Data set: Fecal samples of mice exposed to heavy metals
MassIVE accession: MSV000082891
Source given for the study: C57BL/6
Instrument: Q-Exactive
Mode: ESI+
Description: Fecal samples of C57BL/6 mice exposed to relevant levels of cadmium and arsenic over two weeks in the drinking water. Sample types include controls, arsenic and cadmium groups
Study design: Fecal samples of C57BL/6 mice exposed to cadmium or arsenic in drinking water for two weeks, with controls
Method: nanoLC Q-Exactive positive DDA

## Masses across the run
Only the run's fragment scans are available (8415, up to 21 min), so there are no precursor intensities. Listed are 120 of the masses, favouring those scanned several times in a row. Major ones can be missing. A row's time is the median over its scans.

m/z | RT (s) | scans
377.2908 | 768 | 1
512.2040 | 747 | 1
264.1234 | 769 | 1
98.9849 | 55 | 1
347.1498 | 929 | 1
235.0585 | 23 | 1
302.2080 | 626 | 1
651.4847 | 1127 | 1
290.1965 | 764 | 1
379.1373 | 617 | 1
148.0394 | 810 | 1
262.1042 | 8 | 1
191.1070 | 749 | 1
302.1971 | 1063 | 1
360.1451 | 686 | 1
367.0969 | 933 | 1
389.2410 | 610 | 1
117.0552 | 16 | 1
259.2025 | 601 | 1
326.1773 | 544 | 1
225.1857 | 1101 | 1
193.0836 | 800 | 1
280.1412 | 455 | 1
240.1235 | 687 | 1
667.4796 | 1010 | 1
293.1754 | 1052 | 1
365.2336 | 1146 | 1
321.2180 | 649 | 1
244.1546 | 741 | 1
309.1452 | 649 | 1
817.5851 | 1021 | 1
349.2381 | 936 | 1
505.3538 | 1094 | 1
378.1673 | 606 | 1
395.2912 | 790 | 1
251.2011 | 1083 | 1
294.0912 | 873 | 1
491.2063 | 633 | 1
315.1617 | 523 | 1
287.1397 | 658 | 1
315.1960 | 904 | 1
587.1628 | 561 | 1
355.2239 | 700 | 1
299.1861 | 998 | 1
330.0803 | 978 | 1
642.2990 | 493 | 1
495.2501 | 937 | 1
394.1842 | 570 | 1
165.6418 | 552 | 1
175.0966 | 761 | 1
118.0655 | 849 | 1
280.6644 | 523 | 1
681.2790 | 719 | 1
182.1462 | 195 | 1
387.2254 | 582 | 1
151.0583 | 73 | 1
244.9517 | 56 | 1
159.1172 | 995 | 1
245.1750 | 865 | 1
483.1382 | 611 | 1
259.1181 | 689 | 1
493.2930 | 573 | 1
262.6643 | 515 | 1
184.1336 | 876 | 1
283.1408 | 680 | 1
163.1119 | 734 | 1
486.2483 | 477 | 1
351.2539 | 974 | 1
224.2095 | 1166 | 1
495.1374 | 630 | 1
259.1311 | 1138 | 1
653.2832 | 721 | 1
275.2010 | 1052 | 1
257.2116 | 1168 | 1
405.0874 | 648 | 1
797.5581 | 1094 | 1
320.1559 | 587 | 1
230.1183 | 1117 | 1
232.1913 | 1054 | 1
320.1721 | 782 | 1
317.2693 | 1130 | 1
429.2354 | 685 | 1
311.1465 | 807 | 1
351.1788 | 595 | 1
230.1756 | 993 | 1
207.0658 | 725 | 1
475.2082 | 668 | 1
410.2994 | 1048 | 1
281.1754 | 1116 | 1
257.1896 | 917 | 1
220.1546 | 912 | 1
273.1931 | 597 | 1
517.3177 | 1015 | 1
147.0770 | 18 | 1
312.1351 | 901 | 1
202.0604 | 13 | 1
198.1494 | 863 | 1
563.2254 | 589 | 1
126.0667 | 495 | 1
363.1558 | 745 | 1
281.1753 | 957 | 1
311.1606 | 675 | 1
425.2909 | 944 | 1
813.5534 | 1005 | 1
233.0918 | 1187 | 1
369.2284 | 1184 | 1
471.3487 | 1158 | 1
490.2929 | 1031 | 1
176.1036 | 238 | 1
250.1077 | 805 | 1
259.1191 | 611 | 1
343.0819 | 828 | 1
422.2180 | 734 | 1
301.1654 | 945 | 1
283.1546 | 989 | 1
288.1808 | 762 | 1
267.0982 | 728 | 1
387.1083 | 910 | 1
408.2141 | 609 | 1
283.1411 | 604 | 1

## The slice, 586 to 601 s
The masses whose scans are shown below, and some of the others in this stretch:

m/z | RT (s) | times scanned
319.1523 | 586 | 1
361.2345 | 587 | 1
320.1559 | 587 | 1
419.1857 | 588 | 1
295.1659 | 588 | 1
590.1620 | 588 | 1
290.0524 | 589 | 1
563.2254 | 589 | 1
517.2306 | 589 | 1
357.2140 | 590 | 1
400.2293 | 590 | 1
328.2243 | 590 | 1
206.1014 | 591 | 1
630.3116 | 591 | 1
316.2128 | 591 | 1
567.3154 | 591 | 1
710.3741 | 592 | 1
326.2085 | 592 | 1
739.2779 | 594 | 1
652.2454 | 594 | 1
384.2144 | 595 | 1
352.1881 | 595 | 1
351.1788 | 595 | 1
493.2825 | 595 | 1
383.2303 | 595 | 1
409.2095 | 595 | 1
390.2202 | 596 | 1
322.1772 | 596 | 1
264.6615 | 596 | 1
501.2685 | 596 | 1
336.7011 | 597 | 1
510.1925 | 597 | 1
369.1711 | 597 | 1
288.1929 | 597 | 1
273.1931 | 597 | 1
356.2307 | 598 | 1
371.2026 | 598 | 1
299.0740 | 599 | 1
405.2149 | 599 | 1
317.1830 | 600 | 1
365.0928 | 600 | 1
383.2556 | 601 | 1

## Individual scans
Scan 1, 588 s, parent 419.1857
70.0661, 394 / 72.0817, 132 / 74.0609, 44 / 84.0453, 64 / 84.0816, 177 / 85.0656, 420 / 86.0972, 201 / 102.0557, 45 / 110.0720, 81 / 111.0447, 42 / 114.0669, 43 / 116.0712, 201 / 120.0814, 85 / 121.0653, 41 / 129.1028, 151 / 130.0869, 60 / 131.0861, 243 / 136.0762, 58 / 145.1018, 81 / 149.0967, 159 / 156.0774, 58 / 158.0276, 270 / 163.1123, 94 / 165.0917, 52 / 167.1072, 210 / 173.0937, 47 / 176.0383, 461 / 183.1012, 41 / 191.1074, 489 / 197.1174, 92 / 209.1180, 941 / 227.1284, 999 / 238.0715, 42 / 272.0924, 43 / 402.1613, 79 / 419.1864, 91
Candidate ion formulas, none certain: C18H31N2O7S+, score 0.72; C21H28ClN4O3+, score 0.10. The first would be C18H30N2O7S as [M+H]+. Assuming C18H31N2O7S+: assigned ions: 402.1613 C18H28NO7S+, 272.0924 C15H14NO4+, 238.0715 C11H12NO5+, 227.1284 C12H19O4+, 209.1180 C12H17O3+, 197.1174 C11H17O3+, 191.1074 C12H15O2+, 176.0383 C6H10NO3S+, 173.0937 C7H13N2O3+, 167.1072 C10H15O2+, 165.0917 C10H13O2+, 163.1123 C11H15O+, 158.0276 C6H8NO2S+, 149.0967 C10H13O+, 145.1018 C11H13+, 136.0762 C8H10NO+, 131.0861 C10H11+, 130.0869 C6H12NO2+, 129.1028 C6H13N2O+, 121.0653 C8H9O+, 120.0814 C8H10N+, 116.0712 C5H10NO2+, 111.0447 C6H7O2+, 102.0557 C4H8NO2+, 86.0972 C5H12N+, 85.0656 C5H9O+, 84.0816 C5H10N+, 84.0453 C4H6NO+, 74.0609 C3H8NO+, 72.0817 C4H10N+, 70.0661 C4H8N+.

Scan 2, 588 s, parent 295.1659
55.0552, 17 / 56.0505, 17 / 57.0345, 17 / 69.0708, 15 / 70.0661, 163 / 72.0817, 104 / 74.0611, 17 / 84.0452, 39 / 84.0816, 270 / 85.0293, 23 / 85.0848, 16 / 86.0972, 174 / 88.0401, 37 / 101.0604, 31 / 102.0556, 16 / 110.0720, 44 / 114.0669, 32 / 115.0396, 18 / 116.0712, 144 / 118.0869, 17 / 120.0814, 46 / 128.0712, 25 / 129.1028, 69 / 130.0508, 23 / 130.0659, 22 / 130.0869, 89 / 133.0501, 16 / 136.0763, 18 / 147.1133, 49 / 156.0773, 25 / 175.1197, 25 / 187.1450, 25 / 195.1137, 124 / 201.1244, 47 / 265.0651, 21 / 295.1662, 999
The ion is C15H23N2O4+.
Peak assignments:
  55.0552 C4H7+
  56.0505 C3H6N+
  57.0345 C3H5O+
  69.0708 C5H9+
  70.0661 C4H8N+
  72.0817 C4H10N+
  74.0611 C3H8NO+
  84.0452 C4H6NO+
  84.0816 C5H10N+
  85.0293 C4H5O2+
  86.0972 C5H12N+
  88.0401 C3H6NO2+
  101.0604 C5H9O2+
  102.0556 C4H8NO2+
  115.0396 C5H7O3+
  116.0712 C5H10NO2+
  118.0869 C5H12NO2+
  120.0814 C8H10N+
  128.0712 C6H10NO2+
  129.1028 C6H13N2O+
  130.0508 C5H8NO3+
  130.0659 C9H8N+
  130.0869 C6H12NO2+
  133.0501 C5H9O4+
  136.0763 C8H10NO+
  147.1133 C6H15N2O2+
  187.1450 C9H19N2O2+
  195.1137 C10H15N2O2+
  201.1244 C9H17N2O3+
  295.1662 C15H23N2O4+ precursor

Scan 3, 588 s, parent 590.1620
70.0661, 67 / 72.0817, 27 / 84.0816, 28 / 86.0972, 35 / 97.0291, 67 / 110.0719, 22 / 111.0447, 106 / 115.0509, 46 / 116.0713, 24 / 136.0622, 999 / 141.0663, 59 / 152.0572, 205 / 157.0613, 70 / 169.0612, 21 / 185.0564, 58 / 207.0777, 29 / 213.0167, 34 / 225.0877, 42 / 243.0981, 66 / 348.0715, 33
Fragments with one fitting formula: 157.0613 C6H9N2O3+, 141.0663 C6H9N2O2+, 136.0622 C5H6N5+, 111.0447 C6H7O2+, 97.0291 C5H5O2+, 70.0661 C4H8N+.

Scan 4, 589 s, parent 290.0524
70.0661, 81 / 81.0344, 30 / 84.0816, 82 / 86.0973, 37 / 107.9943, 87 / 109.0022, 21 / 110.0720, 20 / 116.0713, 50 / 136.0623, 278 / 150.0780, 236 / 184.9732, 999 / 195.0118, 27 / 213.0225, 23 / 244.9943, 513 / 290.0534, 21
Mass differences fit C2H7N to 244.9943. Fragments with one fitting formula: 136.0623 C5H6N5+, 116.0713 C5H10NO2+, 84.0816 C5H10N+, 70.0661 C4H8N+.

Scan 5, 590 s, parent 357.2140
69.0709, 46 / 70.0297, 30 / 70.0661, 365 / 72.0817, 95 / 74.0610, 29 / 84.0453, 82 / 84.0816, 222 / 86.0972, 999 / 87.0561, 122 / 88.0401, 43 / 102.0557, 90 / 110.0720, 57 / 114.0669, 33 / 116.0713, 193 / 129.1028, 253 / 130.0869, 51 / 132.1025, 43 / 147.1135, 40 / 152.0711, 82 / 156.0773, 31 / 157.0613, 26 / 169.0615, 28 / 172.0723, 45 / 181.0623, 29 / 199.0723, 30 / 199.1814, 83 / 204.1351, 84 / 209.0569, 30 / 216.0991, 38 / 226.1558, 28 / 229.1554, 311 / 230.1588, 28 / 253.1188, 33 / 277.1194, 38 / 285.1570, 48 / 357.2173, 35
Ion C16H29N4O5+, likely [M+H]+ of C16H28N4O5; structure open.
Peak assignments:
  69.0709 C5H9+
  70.0661 C4H8N+
  72.0817 C4H10N+
  84.0453 C4H6NO+
  84.0816 C5H10N+
  86.0972 C5H12N+
  87.0561 C3H7N2O+
  88.0401 C3H6NO2+
  102.0557 C4H8NO2+
  110.0720 C5H8N3+
  116.0713 C5H10NO2+
  129.1028 C6H13N2O+
  130.0869 C6H12NO2+
  132.1025 C6H14NO2+
  152.0711 C8H10NO2+
  172.0723 C6H10N3O3+
  199.1814 C11H23N2O+
  204.1351 C8H18N3O3+
  229.1554 C11H21N2O3+
  285.1570 C12H21N4O4+
  357.2173 C16H29N4O5+ precursor

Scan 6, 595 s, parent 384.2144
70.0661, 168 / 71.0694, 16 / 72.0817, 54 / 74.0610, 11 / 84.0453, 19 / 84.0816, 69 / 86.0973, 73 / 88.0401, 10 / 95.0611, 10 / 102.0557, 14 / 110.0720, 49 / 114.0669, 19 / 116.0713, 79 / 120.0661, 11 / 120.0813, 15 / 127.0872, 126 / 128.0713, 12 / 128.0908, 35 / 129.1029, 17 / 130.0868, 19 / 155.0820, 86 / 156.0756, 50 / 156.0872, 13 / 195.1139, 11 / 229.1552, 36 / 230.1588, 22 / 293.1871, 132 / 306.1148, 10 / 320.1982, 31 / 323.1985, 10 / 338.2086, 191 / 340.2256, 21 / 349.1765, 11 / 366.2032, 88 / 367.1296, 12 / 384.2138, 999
Ion C18H30N3O6+, likely [M+H]+ of C18H29N3O6; structure open.
Candidates for C18H29N3O6 [M+H]+, with the chance of each:
  19% CCCNC(=O)C1OC1C(=O)NC(C(=O)N1CCCC1C(=O)O)C(C)CC
  81% none of these
Peak assignments:
  70.0661 C4H8N+
  72.0817 C4H10N+
  74.0610 C3H8NO+
  84.0453 C4H6NO+
  84.0816 C5H10N+
  86.0973 C5H12N+
  88.0401 C3H6NO2+
  95.0611 C5H7N2+
  102.0557 C4H8NO2+
  110.0720 C5H8N3+
  114.0669 C4H8N3O+
  116.0713 C5H10NO2+
  120.0661 C4H10NO3+
  120.0813 C8H10N+
  127.0872 C6H11N2O+
  128.0713 C6H10NO2+
  129.1029 C6H13N2O+
  130.0868 C6H12NO2+
  155.0820 C7H11N2O2+
  195.1139 C10H15N2O2+
  229.1552 C11H21N2O3+
  293.1871 C16H25N2O3+
  320.1982 C17H26N3O3+
  323.1985 C17H27N2O4+
  338.2086 C17H28N3O4+
  340.2256 C17H30N3O4+
  349.1765 C18H25N2O5+
  366.2032 C18H28N3O5+
  384.2138 C18H30N3O6+ precursor

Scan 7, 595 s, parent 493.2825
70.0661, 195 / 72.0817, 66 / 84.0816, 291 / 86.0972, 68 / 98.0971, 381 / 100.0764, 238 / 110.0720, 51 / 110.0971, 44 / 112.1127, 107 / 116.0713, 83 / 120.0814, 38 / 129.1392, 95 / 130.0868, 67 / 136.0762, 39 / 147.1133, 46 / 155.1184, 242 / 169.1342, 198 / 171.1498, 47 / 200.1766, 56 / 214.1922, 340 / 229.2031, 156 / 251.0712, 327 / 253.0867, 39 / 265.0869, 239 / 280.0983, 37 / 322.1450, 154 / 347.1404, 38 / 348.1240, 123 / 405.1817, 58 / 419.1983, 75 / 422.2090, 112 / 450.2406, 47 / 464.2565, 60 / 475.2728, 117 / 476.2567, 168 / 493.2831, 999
Tentatively O=C1C2c3cc(ccc3OC2c2ccc(O)cc2)C2CC(O)=NCCCN1CCCCNCCCN2 or a related isomer (C28H36N4O4, [M+H]+).
Candidates for C28H36N4O4 [M+H]+, with the chance of each:
  33% O=C1C2c3cc(ccc3OC2c2ccc(O)cc2)C2CC(O)=NCCCN1CCCCNCCCN2
  13% O=C1CC2NCCCNCCCCN(CCCN1)C(=O)C=Cc1ccc(O)c(c1)Oc1ccc2cc1
  5% O=C1CC2NCCCNCCCCN(CCCN1)C(=O)C1c3c(cccc32)OC1c1ccc(O)cc1
  49% none of these
Peak assignments:
  70.0661 C4H8N+
  72.0817 C4H10N+
  84.0816 C5H10N+
  86.0972 C5H12N+
  98.0971 C6H12N+
  100.0764 C5H10NO+
  110.0720 C5H8N3+
  110.0971 C7H12N+
  112.1127 C7H14N+
  116.0713 C5H10NO2+
  120.0814 C8H10N+
  129.1392 C7H17N2+
  130.0868 C6H12NO2+
  136.0762 C8H10NO+
  147.1133 C6H15N2O2+
  155.1184 C8H15N2O+
  169.1342 C9H17N2O+
  171.1498 C9H19N2O+
  200.1766 C10H22N3O+
  214.1922 C11H24N3O+
  229.2031 C11H25N4O+
  251.0712 C16H11O3+
  253.0867 C16H13O3+
  265.0869 C17H13O3+
  280.0983 C17H14NO3+
  322.1450 C20H20NO3+
  347.1404 C21H19N2O3+
  348.1240 C21H18NO4+
  405.1817 C24H25N2O4+
  419.1983 C25H27N2O4+
  422.2090 C24H28N3O4+
  450.2406 C26H32N3O4+
  464.2565 C27H34N3O4+
  475.2728 C28H35N4O3+
  476.2567 C28H34N3O4+
  493.2831 C28H37N4O4+ precursor

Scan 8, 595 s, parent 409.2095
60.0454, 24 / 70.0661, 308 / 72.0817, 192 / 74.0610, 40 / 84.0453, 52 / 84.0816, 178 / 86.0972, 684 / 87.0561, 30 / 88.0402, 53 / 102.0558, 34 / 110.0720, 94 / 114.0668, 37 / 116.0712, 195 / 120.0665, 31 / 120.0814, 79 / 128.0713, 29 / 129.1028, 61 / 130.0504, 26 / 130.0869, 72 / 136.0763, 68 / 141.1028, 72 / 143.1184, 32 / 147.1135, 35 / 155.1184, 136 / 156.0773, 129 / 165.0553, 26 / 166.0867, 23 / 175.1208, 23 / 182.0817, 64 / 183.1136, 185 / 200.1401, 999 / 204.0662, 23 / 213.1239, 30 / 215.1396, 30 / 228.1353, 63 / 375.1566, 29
Tentatively Asn-Ile-Tyr, CCC(C)C(NC(=O)C(N)CC(N)=O)C(=O)NC(Cc1ccc(O)cc1)C(=O)O or a related isomer (C19H28N4O6, [M+H]+).
Candidates for C19H28N4O6 [M+H]+, with the chance of each:
  9% Asn-Ile-Tyr, CCC(C)C(NC(=O)C(N)CC(N)=O)C(=O)NC(Cc1ccc(O)cc1)C(=O)O
  4% Asn-Leu-Tyr, CC(C)CC(NC(=O)C(N)CC(N)=O)C(=O)NC(Cc1ccc(O)cc1)C(=O)O
  4% Ile-Asn-Tyr, CCC(C)C(N)C(=O)NC(CC(N)=O)C(=O)NC(Cc1ccc(O)cc1)C(=O)O
  83% none of these
Peak assignments:
  70.0661 C4H8N+
  72.0817 C4H10N+
  84.0453 C4H6NO+
  84.0816 C5H10N+
  86.0972 C5H12N+
  88.0402 C3H6NO2+
  110.0720 C5H8N3+
  116.0712 C5H10NO2+
  120.0814 C8H10N+
  129.1028 C6H13N2O+
  130.0869 C6H12NO2+
  136.0763 C8H10NO+
  141.1028 C7H13N2O+
  155.1184 C8H15N2O+
  156.0773 C6H10N3O2+
  182.0817 C9H12NO3+
  183.1136 C9H15N2O2+
  200.1401 C9H18N3O2+
  228.1353 C10H18N3O3+

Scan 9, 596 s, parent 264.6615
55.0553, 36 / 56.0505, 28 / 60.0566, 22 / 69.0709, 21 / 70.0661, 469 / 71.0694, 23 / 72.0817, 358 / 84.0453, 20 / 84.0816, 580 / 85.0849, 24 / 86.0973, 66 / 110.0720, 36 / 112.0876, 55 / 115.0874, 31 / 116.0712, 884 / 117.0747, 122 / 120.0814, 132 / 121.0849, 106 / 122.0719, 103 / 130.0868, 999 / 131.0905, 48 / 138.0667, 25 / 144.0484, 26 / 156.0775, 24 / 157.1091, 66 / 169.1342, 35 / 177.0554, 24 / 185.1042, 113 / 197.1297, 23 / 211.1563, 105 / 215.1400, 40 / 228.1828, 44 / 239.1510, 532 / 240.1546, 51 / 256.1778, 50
Unknown.

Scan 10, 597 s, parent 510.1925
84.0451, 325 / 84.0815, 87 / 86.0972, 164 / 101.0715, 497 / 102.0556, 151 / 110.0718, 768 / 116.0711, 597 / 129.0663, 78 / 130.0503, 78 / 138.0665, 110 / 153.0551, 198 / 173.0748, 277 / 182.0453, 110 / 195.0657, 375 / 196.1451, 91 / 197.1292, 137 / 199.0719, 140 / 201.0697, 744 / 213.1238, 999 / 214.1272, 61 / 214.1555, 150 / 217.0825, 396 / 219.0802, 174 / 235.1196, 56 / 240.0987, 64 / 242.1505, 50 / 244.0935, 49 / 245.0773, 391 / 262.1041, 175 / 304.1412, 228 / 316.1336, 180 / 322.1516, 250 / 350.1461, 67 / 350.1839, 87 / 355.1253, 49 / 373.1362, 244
Fragments with one fitting formula: 138.0665 C6H8N3O+, 130.0503 C5H8NO3+, 129.0663 C5H9N2O2+, 116.0711 C5H10NO2+, 110.0718 C5H8N3+, 102.0556 C4H8NO2+, 101.0715 C4H9N2O+, 86.0972 C5H12N+, 84.0815 C5H10N+, 84.0451 C4H6NO+.

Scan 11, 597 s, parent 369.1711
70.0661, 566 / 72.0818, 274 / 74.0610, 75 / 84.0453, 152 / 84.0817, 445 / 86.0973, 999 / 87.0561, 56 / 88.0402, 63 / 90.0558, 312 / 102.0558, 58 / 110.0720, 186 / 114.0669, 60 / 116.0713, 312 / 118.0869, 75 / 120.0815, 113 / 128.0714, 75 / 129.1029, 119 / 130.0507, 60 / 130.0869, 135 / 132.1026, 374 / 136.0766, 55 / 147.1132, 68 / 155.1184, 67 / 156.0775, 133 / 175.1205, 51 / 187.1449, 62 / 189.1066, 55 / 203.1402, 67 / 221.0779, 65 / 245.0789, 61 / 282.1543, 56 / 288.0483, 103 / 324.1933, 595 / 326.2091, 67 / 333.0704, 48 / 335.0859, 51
Best ion formula, uncertain: C14H29N2O7S+. Another ion of the same compound would help confirm this.
Peak assignments:
  70.0661 C4H8N+
  72.0818 C4H10N+
  74.0610 C3H8NO+
  84.0453 C4H6NO+
  84.0817 C5H10N+
  86.0973 C5H12N+
  87.0561 C3H7N2O+
  88.0402 C3H6NO2+
  90.0558 C3H8NO2+
  102.0558 C4H8NO2+
  116.0713 C5H10NO2+
  118.0869 C5H12NO2+
  120.0815 C8H10N+
  128.0714 C6H10NO2+
  129.1029 C6H13N2O+
  130.0507 C5H8NO3+
  130.0869 C6H12NO2+
  132.1026 C6H14NO2+
  136.0766 C8H10NO+
  147.1132 C6H15N2O2+
  155.1184 C8H15N2O+
  187.1449 C9H19N2O2+
  189.1066 C8H17N2OS+
  203.1402 C9H19N2O3+
  221.0779 C7H13N2O6+

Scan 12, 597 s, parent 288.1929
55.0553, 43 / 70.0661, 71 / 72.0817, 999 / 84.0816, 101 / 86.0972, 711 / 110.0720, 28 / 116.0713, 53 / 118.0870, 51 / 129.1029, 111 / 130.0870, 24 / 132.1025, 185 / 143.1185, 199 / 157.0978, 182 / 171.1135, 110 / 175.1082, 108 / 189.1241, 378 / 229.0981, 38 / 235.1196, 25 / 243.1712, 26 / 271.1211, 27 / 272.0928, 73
Ion C13H26N3O4+, likely [M+H]+ of C13H25N3O4; structure open.
Candidates for C13H25N3O4 [M+H]+, with the chance of each:
  19% Val-Gly-Ile, CCC(C)C(NC(=O)CNC(=O)C(N)C(C)C)C(=O)O
  9% Val-Gly-Leu, CC(C)CC(NC(=O)CNC(=O)C(N)C(C)C)C(=O)O
  72% none of these
Peak assignments:
  55.0553 C4H7+
  70.0661 C4H8N+
  72.0817 C4H10N+
  84.0816 C5H10N+
  86.0972 C5H12N+
  116.0713 C5H10NO2+
  118.0870 C5H12NO2+
  129.1029 C6H13N2O+
  132.1025 C6H14NO2+
  143.1185 C7H15N2O+
  157.0978 C7H13N2O2+
  171.1135 C8H15N2O2+
  175.1082 C7H15N2O3+
  189.1241 C8H17N2O3+

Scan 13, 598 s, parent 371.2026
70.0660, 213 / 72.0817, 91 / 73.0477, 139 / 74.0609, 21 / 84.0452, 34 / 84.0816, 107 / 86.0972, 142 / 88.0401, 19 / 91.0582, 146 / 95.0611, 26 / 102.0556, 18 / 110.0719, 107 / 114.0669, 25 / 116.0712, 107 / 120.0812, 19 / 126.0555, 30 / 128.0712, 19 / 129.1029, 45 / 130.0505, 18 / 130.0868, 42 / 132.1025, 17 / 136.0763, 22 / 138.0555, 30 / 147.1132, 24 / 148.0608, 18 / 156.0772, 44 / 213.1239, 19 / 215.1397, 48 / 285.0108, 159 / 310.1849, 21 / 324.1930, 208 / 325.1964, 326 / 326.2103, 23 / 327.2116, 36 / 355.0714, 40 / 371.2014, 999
Fragments with one fitting formula: 156.0772 C6H10N3O2+, 147.1132 C6H15N2O2+, 138.0555 C7H8NO2+, 136.0763 C8H10NO+, 132.1025 C6H14NO2+, 130.0868 C6H12NO2+, 130.0505 C5H8NO3+, 129.1029 C6H13N2O+, 128.0712 C6H10NO2+, 126.0555 C6H8NO2+, 120.0812 C8H10N+, 116.0712 C5H10NO2+, 114.0669 C4H8N3O+, 110.0719 C5H8N3+, 102.0556 C4H8NO2+, 95.0611 C5H7N2+, 88.0401 C3H6NO2+, 86.0972 C5H12N+, 84.0816 C5H10N+, 84.0452 C4H6NO+, 74.0609 C3H8NO+, 72.0817 C4H10N+, 70.0660 C4H8N+.

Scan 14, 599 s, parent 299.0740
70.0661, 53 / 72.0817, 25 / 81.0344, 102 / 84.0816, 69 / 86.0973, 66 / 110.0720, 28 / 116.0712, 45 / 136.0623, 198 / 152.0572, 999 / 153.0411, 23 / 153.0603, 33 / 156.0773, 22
Candidate ion formulas, none certain: C9H11N6O6+, score 0.14. Fragments with one fitting formula: 136.0623 C5H6N5+, 86.0973 C5H12N+, 84.0816 C5H10N+, 81.0344 C5H5O+, 70.0661 C4H8N+.

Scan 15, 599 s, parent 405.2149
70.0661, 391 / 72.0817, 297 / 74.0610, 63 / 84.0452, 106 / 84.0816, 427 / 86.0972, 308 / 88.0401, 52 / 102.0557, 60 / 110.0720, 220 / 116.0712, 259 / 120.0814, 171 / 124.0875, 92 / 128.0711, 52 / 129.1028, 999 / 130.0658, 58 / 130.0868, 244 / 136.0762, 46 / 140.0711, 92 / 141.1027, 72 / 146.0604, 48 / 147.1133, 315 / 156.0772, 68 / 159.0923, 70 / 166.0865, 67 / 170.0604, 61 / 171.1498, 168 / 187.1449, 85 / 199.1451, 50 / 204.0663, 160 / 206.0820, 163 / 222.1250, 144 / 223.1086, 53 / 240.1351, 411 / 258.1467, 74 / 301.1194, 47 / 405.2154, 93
The ion is C20H29N4O5+.
Peak assignments:
  70.0661 C4H8N+
  72.0817 C4H10N+
  74.0610 C3H8NO+
  84.0452 C4H6NO+
  84.0816 C5H10N+
  86.0972 C5H12N+
  88.0401 C3H6NO2+
  102.0557 C4H8NO2+
  110.0720 C5H8N3+
  116.0712 C5H10NO2+
  120.0814 C8H10N+
  124.0875 C6H10N3+
  128.0711 C6H10NO2+
  129.1028 C6H13N2O+
  130.0658 C9H8N+
  130.0868 C6H12NO2+
  136.0762 C8H10NO+
  140.0711 C7H10NO2+
  141.1027 C7H13N2O+
  146.0604 C9H8NO+
  147.1133 C6H15N2O2+
  156.0772 C6H10N3O2+
  159.0923 C10H11N2+
  166.0865 C9H12NO2+
  170.0604 C11H8NO+
  171.1498 C9H19N2O+
  187.1449 C9H19N2O2+
  199.1451 C10H19N2O2+
  204.0663 C11H10NO3+
  206.0820 C11H12NO3+
  222.1250 C11H16N3O2+
  223.1086 C11H15N2O3+
  240.1351 C11H18N3O3+
  258.1467 C11H20N3O4+
  301.1194 C16H17N2O4+
  405.2154 C20H29N4O5+ precursor

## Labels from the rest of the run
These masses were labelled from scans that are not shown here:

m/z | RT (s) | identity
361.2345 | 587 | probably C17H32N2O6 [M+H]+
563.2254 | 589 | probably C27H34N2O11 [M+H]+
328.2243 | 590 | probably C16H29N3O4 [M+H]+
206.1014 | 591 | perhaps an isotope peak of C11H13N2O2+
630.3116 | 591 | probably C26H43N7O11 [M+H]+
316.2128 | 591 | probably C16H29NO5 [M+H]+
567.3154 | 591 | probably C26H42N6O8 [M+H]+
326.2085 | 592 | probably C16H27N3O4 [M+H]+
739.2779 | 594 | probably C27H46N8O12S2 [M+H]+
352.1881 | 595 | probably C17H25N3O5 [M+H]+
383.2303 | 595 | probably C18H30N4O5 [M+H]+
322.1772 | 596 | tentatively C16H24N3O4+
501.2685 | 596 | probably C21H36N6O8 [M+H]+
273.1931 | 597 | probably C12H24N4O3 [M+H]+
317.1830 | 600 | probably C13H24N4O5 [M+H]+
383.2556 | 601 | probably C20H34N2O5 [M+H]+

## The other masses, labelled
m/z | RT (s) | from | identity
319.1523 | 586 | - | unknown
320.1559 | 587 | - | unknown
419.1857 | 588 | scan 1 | unknown
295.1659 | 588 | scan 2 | C15H23N2O4+
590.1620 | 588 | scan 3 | unknown
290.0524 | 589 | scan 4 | unknown
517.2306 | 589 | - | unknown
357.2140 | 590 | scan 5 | probably C16H28N4O5 [M+H]+
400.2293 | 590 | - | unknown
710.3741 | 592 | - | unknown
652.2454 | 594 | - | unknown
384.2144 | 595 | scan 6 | probably C18H29N3O6 [M+H]+
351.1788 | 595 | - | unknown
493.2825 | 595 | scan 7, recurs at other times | tentatively O=C1C2c3cc(ccc3OC2c2ccc(O)cc2)C2CC(O)=NCCCN1CCCCNCCCN2 or an isomer, C28H36N4O4 [M+H]+ (perhaps background, or a peak's tail)
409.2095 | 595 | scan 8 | tentatively Asn-Ile-Tyr or an isomer, C19H28N4O6 [M+H]+
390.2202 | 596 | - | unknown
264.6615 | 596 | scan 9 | unknown
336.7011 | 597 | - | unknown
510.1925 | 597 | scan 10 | unknown
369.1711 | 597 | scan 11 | tentatively C14H29N2O7S+
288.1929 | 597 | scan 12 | probably C13H25N3O4 [M+H]+
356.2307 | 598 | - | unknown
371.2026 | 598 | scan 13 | unknown
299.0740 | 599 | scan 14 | unknown
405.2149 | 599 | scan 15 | C20H29N4O5+
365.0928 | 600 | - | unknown